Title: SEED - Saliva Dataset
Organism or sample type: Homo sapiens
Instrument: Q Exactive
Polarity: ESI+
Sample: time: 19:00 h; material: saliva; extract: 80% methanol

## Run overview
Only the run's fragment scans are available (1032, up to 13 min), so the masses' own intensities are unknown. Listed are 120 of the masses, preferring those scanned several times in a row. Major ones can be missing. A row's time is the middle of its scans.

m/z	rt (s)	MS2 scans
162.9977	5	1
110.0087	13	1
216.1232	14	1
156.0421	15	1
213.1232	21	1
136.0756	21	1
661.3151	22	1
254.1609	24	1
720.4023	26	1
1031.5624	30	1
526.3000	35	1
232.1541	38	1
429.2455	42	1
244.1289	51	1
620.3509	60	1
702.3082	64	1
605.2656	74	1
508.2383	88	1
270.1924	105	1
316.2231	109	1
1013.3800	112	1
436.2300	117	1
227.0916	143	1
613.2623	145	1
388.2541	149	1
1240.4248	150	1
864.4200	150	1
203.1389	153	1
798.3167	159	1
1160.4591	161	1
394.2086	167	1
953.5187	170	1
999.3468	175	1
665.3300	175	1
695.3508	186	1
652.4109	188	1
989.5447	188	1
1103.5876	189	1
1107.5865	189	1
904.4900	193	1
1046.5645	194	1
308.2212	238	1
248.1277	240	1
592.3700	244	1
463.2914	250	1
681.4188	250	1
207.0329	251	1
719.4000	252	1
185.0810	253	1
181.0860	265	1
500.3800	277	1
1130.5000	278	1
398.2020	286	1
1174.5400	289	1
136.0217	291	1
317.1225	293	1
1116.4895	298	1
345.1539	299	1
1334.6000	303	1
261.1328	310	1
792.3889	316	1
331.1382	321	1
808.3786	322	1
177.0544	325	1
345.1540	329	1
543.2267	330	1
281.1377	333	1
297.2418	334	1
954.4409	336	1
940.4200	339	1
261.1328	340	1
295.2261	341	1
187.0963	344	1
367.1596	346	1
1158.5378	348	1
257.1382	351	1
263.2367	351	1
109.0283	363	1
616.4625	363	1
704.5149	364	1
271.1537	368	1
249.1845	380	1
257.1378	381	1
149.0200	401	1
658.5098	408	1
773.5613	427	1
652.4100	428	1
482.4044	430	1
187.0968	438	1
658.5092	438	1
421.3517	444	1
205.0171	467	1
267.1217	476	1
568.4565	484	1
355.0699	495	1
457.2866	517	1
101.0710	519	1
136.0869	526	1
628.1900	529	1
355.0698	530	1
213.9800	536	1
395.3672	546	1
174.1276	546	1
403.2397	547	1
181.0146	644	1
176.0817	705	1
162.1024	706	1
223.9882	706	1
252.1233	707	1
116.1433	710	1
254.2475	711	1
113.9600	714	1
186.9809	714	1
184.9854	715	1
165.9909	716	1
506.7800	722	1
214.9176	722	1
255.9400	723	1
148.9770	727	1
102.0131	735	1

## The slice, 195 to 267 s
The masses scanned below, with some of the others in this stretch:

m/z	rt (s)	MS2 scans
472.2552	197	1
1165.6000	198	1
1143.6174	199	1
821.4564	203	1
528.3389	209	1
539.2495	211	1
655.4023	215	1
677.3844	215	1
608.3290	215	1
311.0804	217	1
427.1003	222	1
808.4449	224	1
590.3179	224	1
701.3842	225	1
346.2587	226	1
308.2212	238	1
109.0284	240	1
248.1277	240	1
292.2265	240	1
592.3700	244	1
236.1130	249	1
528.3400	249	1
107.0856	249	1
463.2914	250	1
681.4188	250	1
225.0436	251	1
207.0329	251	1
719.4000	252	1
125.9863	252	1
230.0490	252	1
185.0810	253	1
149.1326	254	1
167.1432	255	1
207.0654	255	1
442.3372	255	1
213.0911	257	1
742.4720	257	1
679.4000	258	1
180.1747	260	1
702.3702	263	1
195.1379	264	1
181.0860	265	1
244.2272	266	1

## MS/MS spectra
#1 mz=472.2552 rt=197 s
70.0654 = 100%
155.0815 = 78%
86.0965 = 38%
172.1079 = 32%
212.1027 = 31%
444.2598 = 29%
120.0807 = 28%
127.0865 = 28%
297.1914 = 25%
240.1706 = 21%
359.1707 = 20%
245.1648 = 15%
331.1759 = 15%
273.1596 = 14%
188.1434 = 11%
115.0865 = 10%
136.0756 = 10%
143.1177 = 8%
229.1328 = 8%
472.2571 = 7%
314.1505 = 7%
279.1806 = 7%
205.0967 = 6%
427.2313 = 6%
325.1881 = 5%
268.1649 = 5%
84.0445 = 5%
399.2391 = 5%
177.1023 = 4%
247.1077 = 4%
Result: Ion C24H34N5O5+, likely [M+H]+ of C24H33N5O5; structure open.
Possible structures for C24H33N5O5 [M+H]+ (probability):
- 8% CCC(C)C1NC(=O)CNC(=O)C2CCCN2C(=O)CNC(=O)C(Cc2ccccc2)NC1=O (in silico)
- 5% CC(C)CC1NC(=O)CNC(=O)C2CCCN2C(=O)CNC(=O)C(Cc2ccccc2)NC1=O (in silico)
- 87% not listed
Peak formulas, by exact mass:
- 70.0654 C4H8N+
- 84.0445 C4H6NO+
- 86.0965 C5H12N+
- 115.0865 C5H11N2O+
- 120.0807 C8H10N+
- 127.0865 C6H11N2O+
- 136.0756 C8H10NO+
- 143.1177 C7H15N2O+
- 155.0815 C7H11N2O2+
- 172.1079 C7H14N3O2+
- 177.1023 C10H13N2O+
- 188.1434 C13H18N+
- 205.0967 C11H13N2O2+
- 212.1027 C9H14N3O3+
- 229.1328 C14H17N2O+
- 240.1706 C12H22N3O2+
- 245.1648 C15H21N2O+
- 247.1077 C13H15N2O3+
- 268.1649 C13H22N3O3+
- 273.1596 C16H21N2O2+
- 279.1806 C14H23N4O2+
- 297.1914 C14H25N4O3+
- 314.1505 C17H20N3O3+
- 331.1759 C17H23N4O3+
- 359.1707 C18H23N4O4+
- 399.2391 C22H31N4O3+ loss of C2H3NO2
- 444.2598 C23H34N5O4+ loss of CO
- 472.2571 precursor

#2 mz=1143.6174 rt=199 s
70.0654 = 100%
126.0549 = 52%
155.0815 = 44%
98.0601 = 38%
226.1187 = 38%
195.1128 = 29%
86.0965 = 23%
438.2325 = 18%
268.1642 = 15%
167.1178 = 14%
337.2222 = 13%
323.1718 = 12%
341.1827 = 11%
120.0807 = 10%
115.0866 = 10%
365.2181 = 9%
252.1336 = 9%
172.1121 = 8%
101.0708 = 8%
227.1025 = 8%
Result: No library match. Formula: undetermined. Small ions: 172.1121 C12H14N+, 167.1178 C9H15N2O+, 155.0815 C7H11N2O2+, 126.0549 C6H8NO2+, 120.0807 C8H10N+, 115.0866 C5H11N2O+, 101.0708 C4H9N2O+, 98.0601 C5H8NO+, 86.0965 C5H12N+, 70.0654 C4H8N+.

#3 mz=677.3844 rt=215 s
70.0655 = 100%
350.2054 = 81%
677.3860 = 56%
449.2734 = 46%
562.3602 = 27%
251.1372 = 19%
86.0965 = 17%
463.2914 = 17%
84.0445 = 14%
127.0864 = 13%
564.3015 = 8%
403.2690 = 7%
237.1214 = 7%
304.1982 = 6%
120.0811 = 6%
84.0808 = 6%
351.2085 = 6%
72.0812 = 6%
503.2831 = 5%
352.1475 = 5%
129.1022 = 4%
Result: Ion C31H54N6NaO9+, likely [M+Na]+ of C31H54N6O9; structure open. This ion alone may not settle the call.
Peak formulas, by exact mass:
- 70.0655 C4H8N+
- 72.0812 C4H10N+
- 84.0445 C4H6NO+
- 84.0808 C5H10N+
- 86.0965 C5H12N+
- 120.0811 C8H10N+
- 127.0864 C6H11N2O+
- 129.1022 C6H13N2O+
- 237.1214 C10H18N2NaO3+
- 251.1372 C11H20N2NaO3+
- 304.1982 C12H26N5O4+
- 350.2054 C16H29N3NaO4+
- 562.3602 C29H48N5O6+
- 677.3860 precursor

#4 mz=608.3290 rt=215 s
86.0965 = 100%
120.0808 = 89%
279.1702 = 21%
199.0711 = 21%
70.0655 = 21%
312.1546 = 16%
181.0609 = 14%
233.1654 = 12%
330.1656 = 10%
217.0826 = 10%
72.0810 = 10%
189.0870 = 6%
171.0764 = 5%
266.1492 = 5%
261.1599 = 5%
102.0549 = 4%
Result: Ion C29H46N5O9+, likely [M+H]+ of C29H45N5O9; structure open. Likely class: Polypeptides.
Peak formulas, by exact mass:
- 70.0655 C4H8N+
- 72.0810 C4H10N+
- 86.0965 C5H12N+
- 102.0549 C4H8NO2+
- 120.0808 C8H10N+
- 171.0764 C7H11N2O3+
- 181.0609 C8H9N2O3+
- 189.0870 C7H13N2O4+
- 199.0711 C8H11N2O4+
- 217.0826 C8H13N2O5+
- 233.1654 C14H21N2O+
- 261.1599 C15H21N2O2+
- 266.1492 C13H20N3O3+
- 279.1702 C15H23N2O3+
- 312.1546 C14H22N3O5+
- 330.1656 C14H24N3O6+

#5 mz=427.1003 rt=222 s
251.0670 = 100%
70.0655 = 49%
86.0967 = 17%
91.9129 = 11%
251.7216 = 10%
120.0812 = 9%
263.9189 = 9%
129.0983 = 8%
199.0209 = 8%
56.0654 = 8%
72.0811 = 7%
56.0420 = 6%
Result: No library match. Formula: undetermined. Small ions: 120.0812 C8H10N+, 86.0967 C5H12N+, 72.0811 C4H10N+, 70.0655 C4H8N+.

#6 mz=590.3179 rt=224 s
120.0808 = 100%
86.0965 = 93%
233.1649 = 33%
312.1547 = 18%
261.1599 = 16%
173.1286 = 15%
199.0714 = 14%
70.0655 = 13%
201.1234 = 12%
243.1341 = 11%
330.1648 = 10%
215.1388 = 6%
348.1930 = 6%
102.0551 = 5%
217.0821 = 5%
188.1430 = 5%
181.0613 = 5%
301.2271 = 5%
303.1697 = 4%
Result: Ion C29H44N5O8+, likely [M+H]+ of C29H43N5O8; structure open. Likely class: Carboxylic acids and derivatives.
Peak formulas, by exact mass:
- 70.0655 C4H8N+
- 86.0965 C5H12N+
- 102.0551 C4H8NO2+
- 120.0808 C8H10N+
- 173.1286 C8H17N2O2+
- 181.0613 C8H9N2O3+
- 188.1430 C13H18N+
- 199.0714 C8H11N2O4+
- 201.1234 C9H17N2O3+
- 215.1388 C10H19N2O3+
- 217.0821 C8H13N2O5+
- 233.1649 C14H21N2O+
- 243.1341 C11H19N2O4+
- 261.1599 C15H21N2O2+
- 301.2271 C19H29N2O+
- 303.1697 C17H23N2O3+
- 312.1547 C14H22N3O5+
- 330.1648 C14H24N3O6+

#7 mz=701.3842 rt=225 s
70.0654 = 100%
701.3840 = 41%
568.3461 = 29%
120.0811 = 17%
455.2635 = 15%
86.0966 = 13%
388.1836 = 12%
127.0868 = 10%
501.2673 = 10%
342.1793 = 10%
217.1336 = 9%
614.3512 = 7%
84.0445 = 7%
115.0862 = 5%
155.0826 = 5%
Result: Ion C33H54N6NaO9+, likely [M+Na]+ of C33H54N6O9; structure open. Likely class: Polypeptides. This ion alone may not settle the call.
Peak formulas, by exact mass:
- 70.0654 C4H8N+
- 84.0445 C4H6NO+
- 86.0966 C5H12N+
- 115.0862 C5H11N2O+
- 120.0811 C8H10N+
- 127.0868 C6H11N2O+
- 217.1336 C13H17N2O+
- 342.1793 C17H25N3NaO3+
- 614.3512 C30H49N5NaO7+ loss of C3H5NO2
- 701.3840 precursor

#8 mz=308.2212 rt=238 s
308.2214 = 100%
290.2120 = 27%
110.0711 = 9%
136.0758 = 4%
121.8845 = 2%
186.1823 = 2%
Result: The ion is C18H30NO3+.
Possible structures for C18H29NO3 [M+H]+ (probability):
- 24% O=C(O)CC1(CN2CC3(CCCCC3)CC2=O)CCCCC1
- 76% not listed
Peak formulas, by exact mass:
- 136.0758 C8H10NO+
- 290.2120 C18H28NO2+ loss of H2O
- 308.2214 precursor

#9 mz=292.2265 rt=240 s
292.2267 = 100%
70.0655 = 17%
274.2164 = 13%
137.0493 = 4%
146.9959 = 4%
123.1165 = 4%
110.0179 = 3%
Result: The ion is C18H30NO2+.
Peak formulas, by exact mass:
- 70.0655 C4H8N+
- 123.1165 C9H15+
- 274.2164 C18H28NO+ loss of H2O
- 292.2267 precursor

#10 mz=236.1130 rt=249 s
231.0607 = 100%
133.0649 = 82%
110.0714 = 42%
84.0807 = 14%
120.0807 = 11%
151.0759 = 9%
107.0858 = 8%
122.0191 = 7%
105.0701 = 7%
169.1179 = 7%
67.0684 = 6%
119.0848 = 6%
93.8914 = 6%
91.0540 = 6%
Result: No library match. Formula: undetermined. Small ions: 110.0714 C5H8N3+, 84.0807 C5H10N+.

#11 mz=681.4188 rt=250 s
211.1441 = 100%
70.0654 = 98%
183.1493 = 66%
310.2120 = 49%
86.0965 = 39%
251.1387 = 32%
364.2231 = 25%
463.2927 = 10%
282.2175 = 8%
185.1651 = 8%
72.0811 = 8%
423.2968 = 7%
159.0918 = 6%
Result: Ion C33H57N6O9+, likely [M+H]+ of C33H56N6O9; structure open. Likely class: Carboxylic acids and derivatives.
Peak formulas, by exact mass:
- 70.0654 C4H8N+
- 72.0811 C4H10N+
- 86.0965 C5H12N+
- 159.0918 C10H11N2+
- 183.1493 C10H19N2O+
- 185.1651 C10H21N2O+
- 211.1441 C11H19N2O2+
- 251.1387 C13H19N2O3+
- 282.2175 C15H28N3O2+
- 310.2120 C16H28N3O3+
- 364.2231 C19H30N3O4+
- 463.2927 C24H39N4O5+

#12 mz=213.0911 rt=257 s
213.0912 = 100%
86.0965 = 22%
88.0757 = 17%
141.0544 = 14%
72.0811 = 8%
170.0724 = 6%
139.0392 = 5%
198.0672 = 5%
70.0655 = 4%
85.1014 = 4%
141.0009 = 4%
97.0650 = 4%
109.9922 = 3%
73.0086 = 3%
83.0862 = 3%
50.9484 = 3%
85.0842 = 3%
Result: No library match. Formula: undetermined. Small ions: 88.0757 C4H10NO+, 86.0965 C5H12N+, 83.0862 C6H11+, 72.0811 C4H10N+, 70.0655 C4H8N+.

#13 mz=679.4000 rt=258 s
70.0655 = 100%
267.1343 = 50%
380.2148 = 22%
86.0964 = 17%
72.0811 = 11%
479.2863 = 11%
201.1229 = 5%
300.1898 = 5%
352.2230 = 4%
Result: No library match. Formula: undetermined. Small ions: 86.0964 C5H12N+, 72.0811 C4H10N+, 70.0655 C4H8N+.

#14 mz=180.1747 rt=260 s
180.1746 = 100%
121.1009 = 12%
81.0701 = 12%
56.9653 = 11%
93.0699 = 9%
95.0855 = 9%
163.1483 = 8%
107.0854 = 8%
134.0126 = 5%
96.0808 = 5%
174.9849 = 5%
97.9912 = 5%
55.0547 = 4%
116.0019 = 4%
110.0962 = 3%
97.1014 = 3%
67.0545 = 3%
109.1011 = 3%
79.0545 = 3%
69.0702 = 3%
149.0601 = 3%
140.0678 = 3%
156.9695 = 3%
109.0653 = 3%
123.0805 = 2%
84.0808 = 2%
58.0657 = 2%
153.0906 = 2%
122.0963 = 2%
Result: The ion is C12H22N+. May be an in-source fragment.
Peak formulas, by exact mass:
- 55.0547 C4H7+
- 58.0657 C3H8N+
- 67.0545 C5H7+
- 69.0702 C5H9+
- 79.0545 C6H7+
- 81.0701 C6H9+ loss of C6H13N
- 84.0808 C5H10N+ loss of C7H12
- 93.0699 C7H9+ loss of C5H13N
- 95.0855 C7H11+ loss of C5H11N
- 96.0808 C6H10N+ loss of C6H12
- 97.1014 C7H13+ loss of C5H9N
- 107.0854 C8H11+ loss of C4H11N
- 109.1011 C8H13+ loss of C4H9N
- 110.0962 C7H12N+ loss of C5H10
- 121.1009 C9H13+ loss of C3H9N
- 122.0963 C8H12N+ loss of C4H10
- 163.1483 C12H19+ loss of NH3
- 180.1746 precursor

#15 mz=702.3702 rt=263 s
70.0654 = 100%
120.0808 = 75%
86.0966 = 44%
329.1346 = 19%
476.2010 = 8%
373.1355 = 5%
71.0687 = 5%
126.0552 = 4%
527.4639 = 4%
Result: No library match. Formula: undetermined. Small ions: 120.0808 C8H10N+, 86.0966 C5H12N+, 70.0654 C4H8N+.

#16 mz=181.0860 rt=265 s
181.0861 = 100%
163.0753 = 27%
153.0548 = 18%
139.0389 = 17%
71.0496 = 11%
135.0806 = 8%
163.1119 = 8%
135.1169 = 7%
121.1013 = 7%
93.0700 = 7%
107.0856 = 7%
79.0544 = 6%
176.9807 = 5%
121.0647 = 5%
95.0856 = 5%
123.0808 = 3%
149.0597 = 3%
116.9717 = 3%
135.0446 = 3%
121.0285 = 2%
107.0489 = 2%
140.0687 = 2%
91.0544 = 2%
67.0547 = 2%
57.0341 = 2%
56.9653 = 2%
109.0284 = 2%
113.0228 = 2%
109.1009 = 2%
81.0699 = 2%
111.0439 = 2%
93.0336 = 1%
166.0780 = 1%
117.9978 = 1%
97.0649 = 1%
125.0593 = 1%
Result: Ion C10H13O3+, likely [M+H]+ of C10H12O3; structure open.
Possible structures for C10H12O3 [M+H]+ (probability):
- 7% 1-(2,4-Dihydroxyphenyl)-1-butanone, CCCC(=O)c1ccc(O)cc1O
- 5% 4-hydroxy-6-[(E)-pent-1-enyl]pyran-2-one, CCCC=Cc1cc(O)cc(=O)o1
- 88% not listed
Peak formulas, by exact mass:
- 57.0341 C3H5O+
- 67.0547 C5H7+
- 71.0496 C4H7O+
- 79.0544 C6H7+
- 81.0699 C6H9+
- 91.0544 C7H7+ loss of C3H6O3
- 93.0336 C6H5O+ loss of C4H8O2
- 93.0700 C7H9+ loss of C3H4O3
- 95.0856 C7H11+ loss of C3H2O3
- 97.0649 C6H9O+ loss of C4H4O2
- 107.0489 C7H7O+ loss of C3H6O2
- 107.0856 C8H11+ loss of C2H2O3
- 109.0284 C6H5O2+ loss of C4H8O
- 109.1009 C8H13+ loss of C2O3
- 111.0439 C6H7O2+ loss of C4H6O
- 113.0228 C5H5O3+ loss of C5H8
- 121.0285 C7H5O2+ loss of C3H8O
- 121.0647 C8H9O+ loss of C2H4O2
- 123.0808 C8H11O+ loss of C2H2O2
- 125.0593 C7H9O2+ loss of C3H4O
- 135.0446 C8H7O2+ loss of C2H6O
- 135.0806 C9H11O+ loss of CH2O2
- 139.0389 C7H7O3+ loss of C3H6
- 149.0597 C9H9O2+ loss of CH4O
- 153.0548 C8H9O3+ loss of C2H4
- 163.0753 C10H11O2+ loss of H2O
- 181.0861 precursor

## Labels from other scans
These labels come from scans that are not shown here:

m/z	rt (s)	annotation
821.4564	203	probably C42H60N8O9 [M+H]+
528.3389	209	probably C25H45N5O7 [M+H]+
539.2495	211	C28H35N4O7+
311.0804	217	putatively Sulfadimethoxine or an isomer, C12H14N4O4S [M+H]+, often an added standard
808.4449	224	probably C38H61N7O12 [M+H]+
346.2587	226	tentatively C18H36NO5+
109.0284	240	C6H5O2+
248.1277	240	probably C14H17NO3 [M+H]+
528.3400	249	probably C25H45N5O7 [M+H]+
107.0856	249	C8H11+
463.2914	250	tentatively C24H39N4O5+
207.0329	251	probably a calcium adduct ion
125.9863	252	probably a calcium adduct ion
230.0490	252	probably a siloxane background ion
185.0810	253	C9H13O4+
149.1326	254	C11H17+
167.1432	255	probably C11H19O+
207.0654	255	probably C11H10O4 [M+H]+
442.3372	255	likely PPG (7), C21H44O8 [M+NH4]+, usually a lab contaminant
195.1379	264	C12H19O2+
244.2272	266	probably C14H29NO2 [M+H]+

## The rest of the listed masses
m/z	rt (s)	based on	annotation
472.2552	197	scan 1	probably C24H33N5O5 [M+H]+
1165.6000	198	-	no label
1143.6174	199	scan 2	no label
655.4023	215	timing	probably [M+H]+ of the molecule that gives 677.3844 (C31H54N6O9)
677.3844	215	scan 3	probably C31H54N6O9 [M+Na]+
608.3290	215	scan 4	probably C29H45N5O9 [M+H]+
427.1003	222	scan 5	no label
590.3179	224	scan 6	probably C29H43N5O8 [M+H]+
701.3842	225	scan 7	probably C33H54N6O9 [M+Na]+
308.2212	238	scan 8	C18H30NO3+
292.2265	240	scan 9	C18H30NO2+
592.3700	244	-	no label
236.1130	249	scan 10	no label
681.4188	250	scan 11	probably C33H56N6O9 [M+H]+
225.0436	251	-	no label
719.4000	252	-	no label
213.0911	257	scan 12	no label
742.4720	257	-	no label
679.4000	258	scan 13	no label
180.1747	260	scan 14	C12H22N+
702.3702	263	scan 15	no label
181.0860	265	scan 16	probably C10H12O3 [M+H]+

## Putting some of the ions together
- At 215 s, 2 masses probably come from one molecule, C31H54N6O9: 677.3844 [M+Na]+ and 655.4023 [M+H]+.